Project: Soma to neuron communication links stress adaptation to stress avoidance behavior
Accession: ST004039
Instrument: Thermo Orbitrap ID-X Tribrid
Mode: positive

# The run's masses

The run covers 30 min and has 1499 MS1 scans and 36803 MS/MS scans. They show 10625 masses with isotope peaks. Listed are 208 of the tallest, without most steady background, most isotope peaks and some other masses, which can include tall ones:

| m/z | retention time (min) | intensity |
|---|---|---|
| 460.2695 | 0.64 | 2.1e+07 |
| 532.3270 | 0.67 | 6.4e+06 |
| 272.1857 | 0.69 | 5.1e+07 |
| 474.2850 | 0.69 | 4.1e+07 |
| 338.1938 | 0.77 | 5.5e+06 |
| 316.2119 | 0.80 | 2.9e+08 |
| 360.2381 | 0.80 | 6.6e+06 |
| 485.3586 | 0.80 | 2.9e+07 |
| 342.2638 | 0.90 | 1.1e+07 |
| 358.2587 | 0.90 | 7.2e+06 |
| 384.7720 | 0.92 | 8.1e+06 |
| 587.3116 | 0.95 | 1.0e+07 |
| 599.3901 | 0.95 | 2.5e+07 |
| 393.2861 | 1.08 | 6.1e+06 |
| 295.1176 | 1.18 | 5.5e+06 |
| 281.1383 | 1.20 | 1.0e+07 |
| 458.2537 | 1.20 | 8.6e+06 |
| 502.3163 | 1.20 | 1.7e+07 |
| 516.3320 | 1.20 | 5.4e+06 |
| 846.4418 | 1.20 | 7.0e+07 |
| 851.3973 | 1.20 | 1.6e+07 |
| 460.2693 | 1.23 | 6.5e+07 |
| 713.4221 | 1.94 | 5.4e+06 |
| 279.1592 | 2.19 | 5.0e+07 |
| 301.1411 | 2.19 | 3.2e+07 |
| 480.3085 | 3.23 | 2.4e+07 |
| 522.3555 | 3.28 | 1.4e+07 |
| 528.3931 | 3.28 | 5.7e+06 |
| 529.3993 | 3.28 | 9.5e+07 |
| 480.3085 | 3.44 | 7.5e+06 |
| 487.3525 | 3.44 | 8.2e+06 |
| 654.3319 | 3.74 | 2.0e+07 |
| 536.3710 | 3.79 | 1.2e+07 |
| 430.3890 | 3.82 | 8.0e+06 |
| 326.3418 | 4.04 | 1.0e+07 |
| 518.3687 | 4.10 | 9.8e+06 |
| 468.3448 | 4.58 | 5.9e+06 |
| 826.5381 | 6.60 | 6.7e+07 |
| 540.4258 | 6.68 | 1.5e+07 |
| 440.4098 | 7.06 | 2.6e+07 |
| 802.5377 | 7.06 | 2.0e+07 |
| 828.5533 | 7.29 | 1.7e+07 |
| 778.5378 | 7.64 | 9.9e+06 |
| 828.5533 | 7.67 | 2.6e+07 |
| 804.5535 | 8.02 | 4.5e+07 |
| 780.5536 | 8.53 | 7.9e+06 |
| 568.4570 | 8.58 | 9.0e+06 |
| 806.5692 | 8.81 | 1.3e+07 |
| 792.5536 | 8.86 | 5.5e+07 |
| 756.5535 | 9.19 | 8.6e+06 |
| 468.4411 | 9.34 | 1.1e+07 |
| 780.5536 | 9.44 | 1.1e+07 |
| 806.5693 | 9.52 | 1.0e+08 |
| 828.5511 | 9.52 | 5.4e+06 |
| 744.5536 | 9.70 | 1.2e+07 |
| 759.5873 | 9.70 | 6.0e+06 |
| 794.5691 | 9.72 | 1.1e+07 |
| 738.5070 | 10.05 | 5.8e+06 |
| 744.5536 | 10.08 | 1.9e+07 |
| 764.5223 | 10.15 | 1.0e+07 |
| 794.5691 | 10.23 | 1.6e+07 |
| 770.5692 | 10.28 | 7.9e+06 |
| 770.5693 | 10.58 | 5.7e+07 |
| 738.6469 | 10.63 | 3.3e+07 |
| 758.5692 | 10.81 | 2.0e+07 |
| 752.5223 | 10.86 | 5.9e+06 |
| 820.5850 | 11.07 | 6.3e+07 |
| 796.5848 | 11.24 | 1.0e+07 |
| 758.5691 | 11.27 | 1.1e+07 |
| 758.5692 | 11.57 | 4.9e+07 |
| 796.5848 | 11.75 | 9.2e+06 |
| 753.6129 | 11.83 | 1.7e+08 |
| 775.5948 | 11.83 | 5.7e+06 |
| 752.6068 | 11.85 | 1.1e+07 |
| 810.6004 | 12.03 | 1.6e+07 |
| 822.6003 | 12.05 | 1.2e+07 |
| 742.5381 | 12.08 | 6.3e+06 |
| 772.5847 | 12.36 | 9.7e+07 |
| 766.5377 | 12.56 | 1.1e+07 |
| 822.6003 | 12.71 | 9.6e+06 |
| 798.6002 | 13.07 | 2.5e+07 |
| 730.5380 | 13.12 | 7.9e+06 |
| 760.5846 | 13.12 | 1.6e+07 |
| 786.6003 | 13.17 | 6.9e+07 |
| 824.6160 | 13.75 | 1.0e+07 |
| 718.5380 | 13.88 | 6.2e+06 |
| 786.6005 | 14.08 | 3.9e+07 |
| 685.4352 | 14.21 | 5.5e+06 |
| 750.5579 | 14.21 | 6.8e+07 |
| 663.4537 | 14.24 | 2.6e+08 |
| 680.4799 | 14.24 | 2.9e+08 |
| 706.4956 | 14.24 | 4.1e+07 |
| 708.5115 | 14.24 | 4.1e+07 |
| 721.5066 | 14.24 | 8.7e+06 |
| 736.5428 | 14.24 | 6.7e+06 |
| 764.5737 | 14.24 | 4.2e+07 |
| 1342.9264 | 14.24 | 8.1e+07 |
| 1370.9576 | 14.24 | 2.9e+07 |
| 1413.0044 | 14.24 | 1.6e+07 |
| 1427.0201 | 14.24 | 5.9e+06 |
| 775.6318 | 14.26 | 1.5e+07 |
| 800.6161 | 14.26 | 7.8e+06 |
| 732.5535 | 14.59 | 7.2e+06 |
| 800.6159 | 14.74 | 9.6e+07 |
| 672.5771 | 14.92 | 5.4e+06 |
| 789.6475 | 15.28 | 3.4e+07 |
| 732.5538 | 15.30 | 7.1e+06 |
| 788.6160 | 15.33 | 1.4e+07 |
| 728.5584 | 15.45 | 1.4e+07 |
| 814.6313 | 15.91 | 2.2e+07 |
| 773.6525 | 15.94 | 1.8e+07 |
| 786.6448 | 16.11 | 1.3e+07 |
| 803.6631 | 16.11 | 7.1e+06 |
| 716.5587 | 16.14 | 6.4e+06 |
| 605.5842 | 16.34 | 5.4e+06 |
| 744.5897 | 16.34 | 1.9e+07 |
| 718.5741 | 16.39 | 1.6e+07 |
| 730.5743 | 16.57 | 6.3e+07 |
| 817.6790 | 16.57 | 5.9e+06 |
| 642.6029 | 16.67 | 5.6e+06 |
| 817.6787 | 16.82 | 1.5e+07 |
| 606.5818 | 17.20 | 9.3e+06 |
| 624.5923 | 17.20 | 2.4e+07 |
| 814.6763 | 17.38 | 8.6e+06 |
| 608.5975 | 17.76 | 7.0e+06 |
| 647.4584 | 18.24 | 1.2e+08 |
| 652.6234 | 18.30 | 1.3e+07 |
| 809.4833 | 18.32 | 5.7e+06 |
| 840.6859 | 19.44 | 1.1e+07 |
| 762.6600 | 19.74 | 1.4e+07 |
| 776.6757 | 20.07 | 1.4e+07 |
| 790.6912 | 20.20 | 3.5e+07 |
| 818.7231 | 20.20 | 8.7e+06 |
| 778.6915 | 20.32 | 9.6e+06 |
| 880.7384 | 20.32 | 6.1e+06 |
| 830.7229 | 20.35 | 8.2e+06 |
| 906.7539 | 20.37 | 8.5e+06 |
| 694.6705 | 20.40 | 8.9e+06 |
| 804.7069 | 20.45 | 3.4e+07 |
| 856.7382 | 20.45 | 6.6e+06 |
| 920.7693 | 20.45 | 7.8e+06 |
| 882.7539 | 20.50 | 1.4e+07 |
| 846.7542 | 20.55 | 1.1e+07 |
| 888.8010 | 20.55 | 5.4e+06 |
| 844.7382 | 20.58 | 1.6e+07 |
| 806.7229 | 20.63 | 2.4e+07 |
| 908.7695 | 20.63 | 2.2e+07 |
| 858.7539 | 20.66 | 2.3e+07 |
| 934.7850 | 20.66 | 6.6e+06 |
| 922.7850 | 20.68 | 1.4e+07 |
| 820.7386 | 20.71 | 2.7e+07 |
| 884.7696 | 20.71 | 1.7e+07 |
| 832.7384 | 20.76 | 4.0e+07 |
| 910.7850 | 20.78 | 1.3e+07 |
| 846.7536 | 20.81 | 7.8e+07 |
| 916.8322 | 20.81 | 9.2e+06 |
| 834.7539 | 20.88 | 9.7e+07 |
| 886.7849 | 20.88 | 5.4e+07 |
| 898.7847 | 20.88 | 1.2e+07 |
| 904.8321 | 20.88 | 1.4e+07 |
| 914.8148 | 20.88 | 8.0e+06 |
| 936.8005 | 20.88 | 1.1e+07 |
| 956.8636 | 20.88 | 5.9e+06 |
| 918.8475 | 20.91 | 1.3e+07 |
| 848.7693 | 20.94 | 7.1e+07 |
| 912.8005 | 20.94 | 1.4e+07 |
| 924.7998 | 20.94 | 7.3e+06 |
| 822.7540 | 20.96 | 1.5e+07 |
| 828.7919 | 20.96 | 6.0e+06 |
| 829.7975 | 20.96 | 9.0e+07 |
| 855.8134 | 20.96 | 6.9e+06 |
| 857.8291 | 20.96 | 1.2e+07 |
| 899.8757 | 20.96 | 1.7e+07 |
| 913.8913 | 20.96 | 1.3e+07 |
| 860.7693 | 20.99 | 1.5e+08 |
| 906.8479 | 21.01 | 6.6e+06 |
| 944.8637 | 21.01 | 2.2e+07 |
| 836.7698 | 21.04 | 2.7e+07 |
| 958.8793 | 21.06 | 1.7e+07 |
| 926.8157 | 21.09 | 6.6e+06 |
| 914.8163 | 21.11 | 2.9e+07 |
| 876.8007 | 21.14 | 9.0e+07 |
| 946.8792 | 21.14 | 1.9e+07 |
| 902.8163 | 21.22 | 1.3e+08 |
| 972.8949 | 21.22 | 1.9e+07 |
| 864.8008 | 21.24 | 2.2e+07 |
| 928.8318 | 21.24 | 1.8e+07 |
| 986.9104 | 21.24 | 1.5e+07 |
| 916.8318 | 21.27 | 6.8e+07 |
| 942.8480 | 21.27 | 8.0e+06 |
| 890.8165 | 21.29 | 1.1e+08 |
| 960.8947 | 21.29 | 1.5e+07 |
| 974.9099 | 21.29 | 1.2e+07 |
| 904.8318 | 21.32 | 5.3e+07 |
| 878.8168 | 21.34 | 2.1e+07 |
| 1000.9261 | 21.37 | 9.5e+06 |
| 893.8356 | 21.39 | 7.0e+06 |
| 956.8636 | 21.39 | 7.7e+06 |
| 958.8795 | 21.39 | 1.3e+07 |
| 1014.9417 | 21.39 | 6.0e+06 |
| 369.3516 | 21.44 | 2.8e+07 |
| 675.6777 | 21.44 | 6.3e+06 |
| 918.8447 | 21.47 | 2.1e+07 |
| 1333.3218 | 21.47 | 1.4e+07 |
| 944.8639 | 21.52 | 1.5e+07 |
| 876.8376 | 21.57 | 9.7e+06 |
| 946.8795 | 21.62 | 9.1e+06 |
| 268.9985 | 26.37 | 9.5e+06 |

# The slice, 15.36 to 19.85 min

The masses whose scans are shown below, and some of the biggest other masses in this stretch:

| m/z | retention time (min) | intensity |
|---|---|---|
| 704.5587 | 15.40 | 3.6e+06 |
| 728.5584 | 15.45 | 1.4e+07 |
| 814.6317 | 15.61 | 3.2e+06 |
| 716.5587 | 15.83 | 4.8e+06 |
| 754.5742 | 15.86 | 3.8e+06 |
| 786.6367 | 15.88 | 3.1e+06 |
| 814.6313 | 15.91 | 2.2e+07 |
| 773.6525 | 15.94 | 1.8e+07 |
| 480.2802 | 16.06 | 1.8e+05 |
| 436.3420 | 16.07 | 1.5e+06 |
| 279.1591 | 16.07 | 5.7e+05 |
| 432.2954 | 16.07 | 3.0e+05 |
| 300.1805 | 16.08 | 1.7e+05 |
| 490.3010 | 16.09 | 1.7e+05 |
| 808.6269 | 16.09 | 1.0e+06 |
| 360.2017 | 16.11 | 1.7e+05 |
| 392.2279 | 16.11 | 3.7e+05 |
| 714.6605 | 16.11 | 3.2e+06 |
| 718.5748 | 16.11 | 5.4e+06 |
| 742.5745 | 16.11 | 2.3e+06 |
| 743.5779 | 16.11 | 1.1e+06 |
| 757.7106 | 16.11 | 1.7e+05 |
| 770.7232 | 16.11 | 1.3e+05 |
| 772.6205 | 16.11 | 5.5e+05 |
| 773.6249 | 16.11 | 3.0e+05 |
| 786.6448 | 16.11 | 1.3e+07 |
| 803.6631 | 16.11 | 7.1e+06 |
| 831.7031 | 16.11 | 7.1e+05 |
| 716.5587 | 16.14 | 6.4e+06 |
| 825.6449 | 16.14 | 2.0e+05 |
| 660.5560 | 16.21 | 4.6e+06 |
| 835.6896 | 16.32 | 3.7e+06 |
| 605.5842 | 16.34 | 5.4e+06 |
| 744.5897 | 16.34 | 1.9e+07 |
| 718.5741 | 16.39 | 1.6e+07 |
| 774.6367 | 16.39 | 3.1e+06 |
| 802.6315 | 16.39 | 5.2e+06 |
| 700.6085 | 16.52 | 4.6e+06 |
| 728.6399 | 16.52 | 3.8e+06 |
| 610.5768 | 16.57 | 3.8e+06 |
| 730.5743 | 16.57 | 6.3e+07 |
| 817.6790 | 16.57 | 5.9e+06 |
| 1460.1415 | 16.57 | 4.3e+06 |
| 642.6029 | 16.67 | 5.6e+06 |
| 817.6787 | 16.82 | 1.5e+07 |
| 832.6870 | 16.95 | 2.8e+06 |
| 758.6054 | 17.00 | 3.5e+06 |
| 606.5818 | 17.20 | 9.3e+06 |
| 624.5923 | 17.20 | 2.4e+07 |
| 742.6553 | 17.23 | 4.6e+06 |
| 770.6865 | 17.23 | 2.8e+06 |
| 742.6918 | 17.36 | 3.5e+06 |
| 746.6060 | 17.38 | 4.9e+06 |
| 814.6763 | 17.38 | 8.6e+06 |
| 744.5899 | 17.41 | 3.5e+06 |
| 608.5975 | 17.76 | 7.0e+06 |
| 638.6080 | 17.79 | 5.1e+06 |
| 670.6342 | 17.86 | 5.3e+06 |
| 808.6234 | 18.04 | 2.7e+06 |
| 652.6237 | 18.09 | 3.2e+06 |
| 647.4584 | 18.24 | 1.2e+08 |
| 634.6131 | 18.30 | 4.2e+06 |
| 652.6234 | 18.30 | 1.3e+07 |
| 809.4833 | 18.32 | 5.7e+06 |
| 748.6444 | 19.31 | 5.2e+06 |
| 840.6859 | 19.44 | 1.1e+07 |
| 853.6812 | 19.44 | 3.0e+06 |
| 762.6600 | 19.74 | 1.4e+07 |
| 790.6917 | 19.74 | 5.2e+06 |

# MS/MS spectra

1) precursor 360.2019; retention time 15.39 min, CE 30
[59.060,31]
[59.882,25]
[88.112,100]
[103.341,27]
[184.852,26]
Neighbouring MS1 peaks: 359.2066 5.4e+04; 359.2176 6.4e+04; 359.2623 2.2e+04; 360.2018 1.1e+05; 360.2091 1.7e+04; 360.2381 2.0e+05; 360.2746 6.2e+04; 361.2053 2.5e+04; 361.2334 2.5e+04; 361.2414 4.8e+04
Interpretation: Best ion formula, uncertain: C17H30NO7+. Another ion of the same compound would help confirm this. Some main peaks are unassigned, so the spectrum may be mixed. The spectrum may be mixed.

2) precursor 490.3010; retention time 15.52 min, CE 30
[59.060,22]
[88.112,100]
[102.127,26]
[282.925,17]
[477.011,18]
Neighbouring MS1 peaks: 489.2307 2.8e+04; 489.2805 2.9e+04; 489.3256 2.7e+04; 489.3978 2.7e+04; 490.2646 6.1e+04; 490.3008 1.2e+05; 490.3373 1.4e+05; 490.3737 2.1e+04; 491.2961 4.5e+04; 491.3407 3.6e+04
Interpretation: Fragments with one fitting formula: 102.127 C6H16N+, 88.112 C5H14N+, 59.060 C2H7N2+. No confident formula. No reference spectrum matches. The spectrum may be mixed.

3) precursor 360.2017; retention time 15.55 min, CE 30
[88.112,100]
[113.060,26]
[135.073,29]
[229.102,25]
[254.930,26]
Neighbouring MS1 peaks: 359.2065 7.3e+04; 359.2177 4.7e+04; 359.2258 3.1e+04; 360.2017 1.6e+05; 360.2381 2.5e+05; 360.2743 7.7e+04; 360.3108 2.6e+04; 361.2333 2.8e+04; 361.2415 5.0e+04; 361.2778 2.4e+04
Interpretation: Composition C17H30NO7+; not identified further. Another ion of the same compound would help confirm this.
Fragment ions: 88.112 C5H14N+; 113.060 C6H9O2+

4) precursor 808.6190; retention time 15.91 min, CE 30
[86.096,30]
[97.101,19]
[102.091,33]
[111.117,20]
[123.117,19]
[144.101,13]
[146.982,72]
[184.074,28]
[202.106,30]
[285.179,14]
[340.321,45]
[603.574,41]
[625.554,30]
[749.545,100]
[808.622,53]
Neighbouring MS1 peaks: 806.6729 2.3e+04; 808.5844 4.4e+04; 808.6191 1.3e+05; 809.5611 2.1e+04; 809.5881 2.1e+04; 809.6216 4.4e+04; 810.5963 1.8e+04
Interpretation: Best ion formula, uncertain: C45H88NNaO7P+.
Fragment ions: 86.096 C5H12N+; 97.101 C7H13+; 102.091 C5H12NO+; 111.117 C8H15+; 123.117 C9H15+; 144.101 C7H14NO2+; 146.982 C2H5NaO4P+; 202.106 C9H16NO4+; 340.321 C21H42NO2+; 603.574 C43H73N+•; 749.545 C42H79NaO7P+ loss of C3H9N; 808.622 precursor

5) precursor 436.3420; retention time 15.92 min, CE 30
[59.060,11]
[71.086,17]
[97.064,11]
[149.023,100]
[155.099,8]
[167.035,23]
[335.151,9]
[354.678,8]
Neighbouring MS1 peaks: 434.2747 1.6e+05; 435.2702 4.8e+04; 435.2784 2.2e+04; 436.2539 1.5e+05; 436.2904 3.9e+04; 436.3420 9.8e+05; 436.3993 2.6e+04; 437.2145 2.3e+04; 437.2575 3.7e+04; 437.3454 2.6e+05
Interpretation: C26H46NO4+; most likely C26H42O4 as [M+NH4]+. No structure assigned. Likely class: Benzene and substituted derivatives.
Fragment ions: 71.086 C5H11+; 97.064 C6H9O+; 149.023 C8H5O3+

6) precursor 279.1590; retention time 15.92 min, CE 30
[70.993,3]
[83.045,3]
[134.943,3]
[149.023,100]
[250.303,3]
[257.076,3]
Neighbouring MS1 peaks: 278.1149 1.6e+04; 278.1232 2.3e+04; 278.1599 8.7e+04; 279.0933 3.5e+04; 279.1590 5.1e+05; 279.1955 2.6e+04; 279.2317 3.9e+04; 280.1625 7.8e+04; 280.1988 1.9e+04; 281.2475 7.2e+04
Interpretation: Composition C16H23O4+; not identified further. Likely class: Benzene and substituted derivatives.
Fragment ions: 149.023 C8H5O3+
Chance of each structure for C16H22O4 [M+H]+: 0.17 Dibutyl phthalate, CCCCOC(=O)c1ccccc1C(=O)OCCCC; 0.06 Diisobutyl phthalate, CC(C)COC(=O)c1ccccc1C(=O)OCC(C)C; 0.06 Octyl hydrogen phthalate, CCCCCCCCOC(=O)c1ccccc1C(=O)O; 0.71 something else

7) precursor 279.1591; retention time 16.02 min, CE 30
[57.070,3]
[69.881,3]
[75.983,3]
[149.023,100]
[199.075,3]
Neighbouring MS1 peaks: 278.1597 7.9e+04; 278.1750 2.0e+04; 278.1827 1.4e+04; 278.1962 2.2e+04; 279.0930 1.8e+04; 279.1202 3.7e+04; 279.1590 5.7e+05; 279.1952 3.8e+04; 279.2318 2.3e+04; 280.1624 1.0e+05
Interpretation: C16H23O4+; most likely C16H22O4 as [M+H]+. No structure assigned. Likely class: Benzene and substituted derivatives.
Fragment ions: 149.023 C8H5O3+

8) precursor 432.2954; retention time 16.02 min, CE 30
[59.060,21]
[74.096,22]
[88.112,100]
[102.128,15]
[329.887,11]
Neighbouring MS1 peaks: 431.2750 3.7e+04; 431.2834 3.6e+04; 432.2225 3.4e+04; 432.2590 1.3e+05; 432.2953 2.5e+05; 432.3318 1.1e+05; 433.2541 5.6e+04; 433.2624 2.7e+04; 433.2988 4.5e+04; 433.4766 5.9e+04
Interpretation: Best ion formula, uncertain: C22H42NO7+. This scan alone may not settle the call. The spectrum may be mixed.
Fragment ions: 74.096 C4H12N+; 88.112 C5H14N+; 102.128 C6H16N+

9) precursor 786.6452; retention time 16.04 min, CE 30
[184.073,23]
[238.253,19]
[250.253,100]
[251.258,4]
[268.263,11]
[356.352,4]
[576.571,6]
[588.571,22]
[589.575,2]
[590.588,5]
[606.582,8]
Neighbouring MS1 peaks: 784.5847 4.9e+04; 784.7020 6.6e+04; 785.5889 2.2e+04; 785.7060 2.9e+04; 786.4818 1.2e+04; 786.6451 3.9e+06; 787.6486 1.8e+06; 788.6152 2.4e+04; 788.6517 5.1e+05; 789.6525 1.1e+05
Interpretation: [M+H]+ of HexCer 39:1;O3, C45H87NO9.
Fragment ions: 238.253 C16H32N+; 250.253 C17H32N+; 268.263 C17H34NO+; 576.571 C38H74NO2+; 588.571 C39H74NO2+; 590.588 C39H76NO2+; 606.582 C39H76NO3+

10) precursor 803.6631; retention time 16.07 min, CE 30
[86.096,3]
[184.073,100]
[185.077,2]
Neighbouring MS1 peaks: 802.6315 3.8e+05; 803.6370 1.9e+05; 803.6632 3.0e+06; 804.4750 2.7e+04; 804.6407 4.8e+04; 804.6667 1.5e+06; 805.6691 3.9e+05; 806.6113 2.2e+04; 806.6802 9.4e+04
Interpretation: Best ion formula, uncertain: C45H92N2O7P+.
Fragment ions: 184.073 C5H15NO4P+

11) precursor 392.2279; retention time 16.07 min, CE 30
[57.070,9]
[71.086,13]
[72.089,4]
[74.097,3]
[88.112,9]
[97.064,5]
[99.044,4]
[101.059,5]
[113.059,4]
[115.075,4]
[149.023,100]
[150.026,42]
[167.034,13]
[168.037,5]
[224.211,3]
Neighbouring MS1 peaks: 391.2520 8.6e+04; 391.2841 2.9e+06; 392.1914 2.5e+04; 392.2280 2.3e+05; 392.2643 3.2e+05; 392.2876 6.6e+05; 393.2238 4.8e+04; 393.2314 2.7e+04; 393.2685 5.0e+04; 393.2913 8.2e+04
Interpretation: Best ion formula, uncertain: C18H34NO8+. The call may need more than this one scan. The spectrum may be mixed.
Fragment ions: 57.070 C4H9+; 71.086 C5H11+; 97.064 C6H9O+; 99.044 C5H7O2+; 101.059 C5H9O2+; 113.059 C6H9O2+; 149.023 C8H5O3+; 167.034 C8H7O4+

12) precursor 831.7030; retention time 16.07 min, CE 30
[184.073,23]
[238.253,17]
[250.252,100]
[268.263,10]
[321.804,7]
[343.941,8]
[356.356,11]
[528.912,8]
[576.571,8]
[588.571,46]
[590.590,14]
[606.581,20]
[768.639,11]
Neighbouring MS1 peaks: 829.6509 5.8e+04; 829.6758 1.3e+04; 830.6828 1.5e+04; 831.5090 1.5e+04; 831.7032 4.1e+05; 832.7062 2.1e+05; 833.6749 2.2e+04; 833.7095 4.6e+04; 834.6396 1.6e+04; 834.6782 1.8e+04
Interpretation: Likely the lipid HexCer 41:1;O3 (C47H91NO9, [M+NH4]+).
Fragment ions: 238.253 C16H32N+; 250.252 C17H32N+; 268.263 C17H34NO+; 576.571 C38H74NO2+; 606.581 C39H76NO3+

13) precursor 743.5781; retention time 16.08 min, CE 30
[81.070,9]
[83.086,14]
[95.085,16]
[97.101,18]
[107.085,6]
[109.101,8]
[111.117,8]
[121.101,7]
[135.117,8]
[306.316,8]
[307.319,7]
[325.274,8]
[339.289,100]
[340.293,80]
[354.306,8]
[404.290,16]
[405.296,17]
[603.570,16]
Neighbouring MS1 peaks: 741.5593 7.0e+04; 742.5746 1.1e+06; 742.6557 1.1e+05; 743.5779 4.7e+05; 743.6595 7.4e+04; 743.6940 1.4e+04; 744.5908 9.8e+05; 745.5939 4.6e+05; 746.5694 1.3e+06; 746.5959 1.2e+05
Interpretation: Best ion formula, uncertain: C42H81NO7P+. The selected precursor is its M+1 isotope peak.

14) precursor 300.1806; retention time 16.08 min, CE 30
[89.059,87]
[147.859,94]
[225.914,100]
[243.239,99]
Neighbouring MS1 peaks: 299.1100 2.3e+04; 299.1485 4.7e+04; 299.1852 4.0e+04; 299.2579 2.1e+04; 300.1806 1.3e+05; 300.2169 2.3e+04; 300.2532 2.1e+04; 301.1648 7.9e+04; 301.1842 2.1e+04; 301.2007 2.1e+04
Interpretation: Composition C15H26NO5+; not identified further. Another ion of the same compound would help confirm this. Some main peaks are unassigned, so the spectrum may be mixed.

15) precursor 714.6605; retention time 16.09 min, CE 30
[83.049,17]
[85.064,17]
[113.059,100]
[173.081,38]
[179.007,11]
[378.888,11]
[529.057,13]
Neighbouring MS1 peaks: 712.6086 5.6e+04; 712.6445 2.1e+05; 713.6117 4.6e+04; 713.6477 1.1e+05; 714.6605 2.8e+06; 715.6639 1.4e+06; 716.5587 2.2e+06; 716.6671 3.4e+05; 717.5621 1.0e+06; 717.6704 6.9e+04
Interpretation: Fragments with one fitting formula: 173.081 C9H9N4+, 113.059 C6H9O2+, 85.064 C5H9O+, 83.049 C5H7O+. No confident formula. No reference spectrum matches.

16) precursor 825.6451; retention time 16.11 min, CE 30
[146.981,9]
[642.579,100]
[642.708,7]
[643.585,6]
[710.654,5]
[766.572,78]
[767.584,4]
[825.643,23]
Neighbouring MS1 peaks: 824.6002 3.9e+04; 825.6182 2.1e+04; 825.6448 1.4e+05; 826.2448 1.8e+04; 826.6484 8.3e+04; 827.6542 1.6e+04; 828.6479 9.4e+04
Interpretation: [M+Na]+ of SM 40:1;O3, C45H91N2O7P.
Fragment ions: 146.981 C2H5NaO4P+; 710.654 C42H90NNaO3P+; 766.572 C42H82NNaO7P+ loss of C3H9N; 825.643 precursor

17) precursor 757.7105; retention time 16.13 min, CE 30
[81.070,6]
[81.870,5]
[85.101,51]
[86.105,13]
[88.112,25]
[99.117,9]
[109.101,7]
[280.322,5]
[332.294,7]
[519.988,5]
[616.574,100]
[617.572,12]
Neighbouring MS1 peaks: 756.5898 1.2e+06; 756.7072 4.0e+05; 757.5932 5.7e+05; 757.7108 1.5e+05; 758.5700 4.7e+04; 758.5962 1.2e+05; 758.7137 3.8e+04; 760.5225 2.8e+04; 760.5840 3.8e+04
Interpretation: Fragments with one fitting formula: 109.101 C8H13+, 99.117 C7H15+, 88.112 C5H14N+, 85.101 C6H13+, 81.070 C6H9+. No confident formula. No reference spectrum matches. The spectrum may be mixed.

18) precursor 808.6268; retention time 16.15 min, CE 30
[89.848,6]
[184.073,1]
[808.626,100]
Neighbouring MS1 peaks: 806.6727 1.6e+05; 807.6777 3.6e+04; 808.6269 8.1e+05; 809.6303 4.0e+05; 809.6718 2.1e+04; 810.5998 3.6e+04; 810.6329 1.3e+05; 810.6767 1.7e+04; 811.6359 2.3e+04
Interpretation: Elutes with scan 9, and the two masses fit one molecule, C45H87NO9, as [M+H]+ there and [M+Na]+ here. So this ion is probably C45H87NNaO9+.

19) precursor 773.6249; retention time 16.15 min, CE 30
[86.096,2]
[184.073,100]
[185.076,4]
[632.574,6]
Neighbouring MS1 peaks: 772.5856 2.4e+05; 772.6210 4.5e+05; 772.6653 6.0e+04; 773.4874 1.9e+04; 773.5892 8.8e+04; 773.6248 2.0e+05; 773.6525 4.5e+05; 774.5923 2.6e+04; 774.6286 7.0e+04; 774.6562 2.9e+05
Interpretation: [M+H]+ of PC O-36:2, C44H86NO7P. The selected precursor is its M+1 isotope peak. The spectrum may be mixed.

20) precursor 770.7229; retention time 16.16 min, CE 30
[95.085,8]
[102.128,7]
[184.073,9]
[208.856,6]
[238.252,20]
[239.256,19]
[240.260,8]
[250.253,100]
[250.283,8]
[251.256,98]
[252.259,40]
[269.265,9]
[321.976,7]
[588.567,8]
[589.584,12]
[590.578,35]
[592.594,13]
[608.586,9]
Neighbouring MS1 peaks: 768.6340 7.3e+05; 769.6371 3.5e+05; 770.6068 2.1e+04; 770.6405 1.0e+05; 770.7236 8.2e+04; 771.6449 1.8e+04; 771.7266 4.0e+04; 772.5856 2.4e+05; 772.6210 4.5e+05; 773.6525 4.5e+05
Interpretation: Fragments with one fitting formula: 102.128 C6H16N+, 95.085 C7H11+. No confident formula. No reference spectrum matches. The spectrum may be mixed.

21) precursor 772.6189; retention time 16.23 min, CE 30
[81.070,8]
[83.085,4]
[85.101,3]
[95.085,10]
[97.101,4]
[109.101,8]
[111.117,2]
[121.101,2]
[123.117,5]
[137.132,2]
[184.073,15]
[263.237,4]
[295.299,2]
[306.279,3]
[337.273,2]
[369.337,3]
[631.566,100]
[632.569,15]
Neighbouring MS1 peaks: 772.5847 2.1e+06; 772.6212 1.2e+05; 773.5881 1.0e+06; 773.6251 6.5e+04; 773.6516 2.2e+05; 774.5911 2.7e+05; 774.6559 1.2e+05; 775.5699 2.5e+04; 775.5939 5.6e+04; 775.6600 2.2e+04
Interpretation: Tentatively the lipid PC O-36:2 (C44H86NO7P, [M+H]+). This scan alone may not settle the call. The spectrum may be mixed.
Fragment ions: 81.070 C6H9+; 95.085 C7H11+; 97.101 C7H13+; 109.101 C8H13+; 123.117 C9H15+; 184.073 C5H15NO4P+; 263.237 C18H31O+; 631.566 C41H75O4+

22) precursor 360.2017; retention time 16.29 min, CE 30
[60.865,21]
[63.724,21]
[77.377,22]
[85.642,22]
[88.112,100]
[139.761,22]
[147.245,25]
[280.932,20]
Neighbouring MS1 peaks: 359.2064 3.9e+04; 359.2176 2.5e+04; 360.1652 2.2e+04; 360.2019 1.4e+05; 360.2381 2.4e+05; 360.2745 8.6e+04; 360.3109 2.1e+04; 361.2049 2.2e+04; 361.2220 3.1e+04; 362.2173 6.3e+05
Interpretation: Best ion formula, uncertain: C17H30NO7+. Another ion of the same compound would help confirm this. Some main peaks are unassigned, so the spectrum may be mixed. The spectrum may be mixed.

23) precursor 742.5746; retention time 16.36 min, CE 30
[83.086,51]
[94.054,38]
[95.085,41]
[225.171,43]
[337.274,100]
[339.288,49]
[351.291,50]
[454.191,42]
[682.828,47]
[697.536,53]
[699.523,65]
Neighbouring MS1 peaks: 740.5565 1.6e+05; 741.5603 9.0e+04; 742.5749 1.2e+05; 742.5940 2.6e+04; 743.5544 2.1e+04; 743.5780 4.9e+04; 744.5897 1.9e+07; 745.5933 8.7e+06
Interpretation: Tentatively the lipid PE 37:1 (C42H82NO8P, [M+H-H2O]+).
Fragment ions: 83.086 C6H11+; 95.085 C7H11+; 337.274 C21H37O3+; 339.288 C21H39O3+; 351.291 C25H37N+•

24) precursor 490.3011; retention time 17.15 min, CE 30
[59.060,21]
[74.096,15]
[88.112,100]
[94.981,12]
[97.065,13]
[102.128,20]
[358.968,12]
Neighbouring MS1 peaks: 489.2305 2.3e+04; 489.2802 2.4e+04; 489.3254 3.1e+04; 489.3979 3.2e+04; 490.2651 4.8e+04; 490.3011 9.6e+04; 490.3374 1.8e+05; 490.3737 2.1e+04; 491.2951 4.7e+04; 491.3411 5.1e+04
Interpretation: Fragments with one fitting formula: 102.128 C6H16N+, 97.065 C6H9O+, 88.112 C5H14N+, 74.096 C4H12N+, 59.060 C2H7N2+. No confident formula. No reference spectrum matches. The spectrum may be mixed.

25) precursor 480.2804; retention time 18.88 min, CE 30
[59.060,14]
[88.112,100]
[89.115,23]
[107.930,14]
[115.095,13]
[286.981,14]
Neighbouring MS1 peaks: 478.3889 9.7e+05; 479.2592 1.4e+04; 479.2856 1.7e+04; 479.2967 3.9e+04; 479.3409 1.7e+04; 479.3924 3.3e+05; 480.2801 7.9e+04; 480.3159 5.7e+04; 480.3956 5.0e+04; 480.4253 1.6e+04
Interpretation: Fragments with one fitting formula: 88.112 C5H14N+, 59.060 C2H7N2+. No confident formula. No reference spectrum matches. The spectrum may be mixed.

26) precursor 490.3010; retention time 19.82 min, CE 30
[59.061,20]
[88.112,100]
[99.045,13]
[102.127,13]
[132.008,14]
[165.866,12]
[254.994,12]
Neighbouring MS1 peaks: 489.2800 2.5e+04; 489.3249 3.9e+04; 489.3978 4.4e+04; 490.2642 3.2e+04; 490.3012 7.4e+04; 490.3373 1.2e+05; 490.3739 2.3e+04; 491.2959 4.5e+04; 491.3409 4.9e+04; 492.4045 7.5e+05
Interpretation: Fragments with one fitting formula: 102.127 C6H16N+, 88.112 C5H14N+, 59.061 C2H7N2+. No confident formula. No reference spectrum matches. The spectrum may be mixed.

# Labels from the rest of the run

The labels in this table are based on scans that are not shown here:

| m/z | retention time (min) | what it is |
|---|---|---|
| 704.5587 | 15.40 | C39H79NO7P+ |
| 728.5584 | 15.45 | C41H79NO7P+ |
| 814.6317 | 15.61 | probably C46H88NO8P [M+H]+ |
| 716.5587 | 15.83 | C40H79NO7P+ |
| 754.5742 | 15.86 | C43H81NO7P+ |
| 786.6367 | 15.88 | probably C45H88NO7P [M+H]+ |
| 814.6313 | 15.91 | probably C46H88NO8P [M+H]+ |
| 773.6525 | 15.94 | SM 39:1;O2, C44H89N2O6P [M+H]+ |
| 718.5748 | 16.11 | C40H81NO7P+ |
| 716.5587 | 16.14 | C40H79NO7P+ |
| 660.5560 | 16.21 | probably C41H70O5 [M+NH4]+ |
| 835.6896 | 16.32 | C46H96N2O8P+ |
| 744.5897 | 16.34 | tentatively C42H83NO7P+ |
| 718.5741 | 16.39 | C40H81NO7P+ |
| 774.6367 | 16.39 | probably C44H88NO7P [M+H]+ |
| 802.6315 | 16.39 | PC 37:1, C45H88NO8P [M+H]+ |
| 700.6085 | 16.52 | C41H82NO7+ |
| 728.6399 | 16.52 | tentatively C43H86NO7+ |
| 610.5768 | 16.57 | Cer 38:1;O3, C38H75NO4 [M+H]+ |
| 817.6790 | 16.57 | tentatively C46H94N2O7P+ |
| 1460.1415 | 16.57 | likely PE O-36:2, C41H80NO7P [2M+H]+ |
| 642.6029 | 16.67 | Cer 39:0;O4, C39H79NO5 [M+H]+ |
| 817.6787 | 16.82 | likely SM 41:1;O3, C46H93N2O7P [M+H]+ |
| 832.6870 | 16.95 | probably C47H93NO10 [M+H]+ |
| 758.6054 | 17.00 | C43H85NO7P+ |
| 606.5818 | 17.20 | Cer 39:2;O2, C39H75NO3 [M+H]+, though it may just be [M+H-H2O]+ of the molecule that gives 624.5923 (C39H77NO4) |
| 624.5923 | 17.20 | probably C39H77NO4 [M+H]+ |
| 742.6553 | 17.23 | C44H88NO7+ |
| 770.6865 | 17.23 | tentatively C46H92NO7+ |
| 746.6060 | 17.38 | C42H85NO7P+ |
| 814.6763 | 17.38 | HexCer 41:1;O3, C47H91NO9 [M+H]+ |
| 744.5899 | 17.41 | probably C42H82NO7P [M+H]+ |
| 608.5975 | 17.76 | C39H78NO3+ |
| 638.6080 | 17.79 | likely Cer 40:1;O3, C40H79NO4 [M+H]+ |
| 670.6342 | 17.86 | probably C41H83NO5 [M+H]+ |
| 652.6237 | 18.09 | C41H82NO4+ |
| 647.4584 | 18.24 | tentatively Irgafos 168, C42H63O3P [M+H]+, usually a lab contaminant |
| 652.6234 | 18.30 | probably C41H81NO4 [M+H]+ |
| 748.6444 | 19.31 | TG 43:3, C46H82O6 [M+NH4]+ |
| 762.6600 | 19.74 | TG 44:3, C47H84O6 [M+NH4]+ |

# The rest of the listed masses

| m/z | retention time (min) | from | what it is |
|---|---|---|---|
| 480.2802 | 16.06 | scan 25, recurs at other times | unlabelled (perhaps background, or a peak's tail) |
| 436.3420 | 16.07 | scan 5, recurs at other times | probably C26H42O4 [M+NH4]+ (perhaps background, or a peak's tail) |
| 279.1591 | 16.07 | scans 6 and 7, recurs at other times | probably C16H22O4 [M+H]+ (perhaps background, or a peak's tail) |
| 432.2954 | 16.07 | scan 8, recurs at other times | tentatively C22H42NO7+ (the spectrum may be mixed) (perhaps background, or a peak's tail) |
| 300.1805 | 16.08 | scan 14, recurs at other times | probably C15H26NO5+ (the spectrum may be mixed) (perhaps background, or a peak's tail) |
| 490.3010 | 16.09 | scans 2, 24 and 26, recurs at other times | unlabelled (perhaps background, or a peak's tail) |
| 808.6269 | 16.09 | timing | probably [M+Na]+ of the molecule that gives 786.6448 (HexCer 39:1;O3) |
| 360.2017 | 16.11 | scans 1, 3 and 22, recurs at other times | tentatively C17H30NO7+ (the spectrum may be mixed) (perhaps background, or a peak's tail) |
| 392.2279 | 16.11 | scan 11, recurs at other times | tentatively C18H34NO8+ (the spectrum may be mixed) (perhaps background, or a peak's tail) |
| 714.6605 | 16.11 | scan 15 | unlabelled |
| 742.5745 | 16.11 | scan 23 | tentatively PE 37:1, C42H82NO8P [M+H-H2O]+ |
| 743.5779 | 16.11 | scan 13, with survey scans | probably an isotope peak of 742.5745 |
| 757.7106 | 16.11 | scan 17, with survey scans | probably an isotope peak of 756.7073 |
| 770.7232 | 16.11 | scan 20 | unlabelled |
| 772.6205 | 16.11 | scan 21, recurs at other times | tentatively PC O-36:2, C44H86NO7P [M+H]+ (the spectrum may be mixed) (perhaps background, or a peak's tail) |
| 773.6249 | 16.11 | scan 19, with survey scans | probably an isotope peak of 772.6205 |
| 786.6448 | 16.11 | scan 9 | HexCer 39:1;O3, C45H87NO9 [M+H]+ |
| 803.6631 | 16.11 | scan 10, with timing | probably [M+H]+ of the molecule that gives 825.6449 (SM 40:1;O3) |
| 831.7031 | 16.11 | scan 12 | likely HexCer 41:1;O3, C47H91NO9 [M+NH4]+ |
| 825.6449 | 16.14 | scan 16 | SM 40:1;O3, C45H91N2O7P [M+Na]+ |
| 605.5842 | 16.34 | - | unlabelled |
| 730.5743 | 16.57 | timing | probably [M+H]+ of the molecule that gives 1460.1415 (likely PE O-36:2) |
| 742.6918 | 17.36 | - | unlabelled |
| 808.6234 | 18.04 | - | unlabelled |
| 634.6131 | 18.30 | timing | probably [M+H-H2O]+ of the molecule that gives 652.6234 (C41H81NO4) |
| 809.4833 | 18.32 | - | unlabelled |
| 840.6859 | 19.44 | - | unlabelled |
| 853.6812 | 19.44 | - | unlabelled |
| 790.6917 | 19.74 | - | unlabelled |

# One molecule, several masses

- At 16.11 min, 2 masses probably come from one molecule, HexCer 39:1;O3 (C45H87NO9): 786.6448 [M+H]+ and 808.6269 [M+Na]+.
- At 16.14 min, 2 masses probably come from one molecule, SM 40:1;O3 (C45H91N2O7P): 825.6449 [M+Na]+ and 803.6631 [M+H]+.
- At 16.57 min, 2 masses probably come from one molecule, likely PE O-36:2 (C41H80NO7P): 1460.1415 [2M+H]+ and 730.5743 [M+H]+.
- At 18.30 min, 2 masses probably come from one molecule, C41H81NO4: 652.6234 [M+H]+ and 634.6131 [M+H-H2O]+.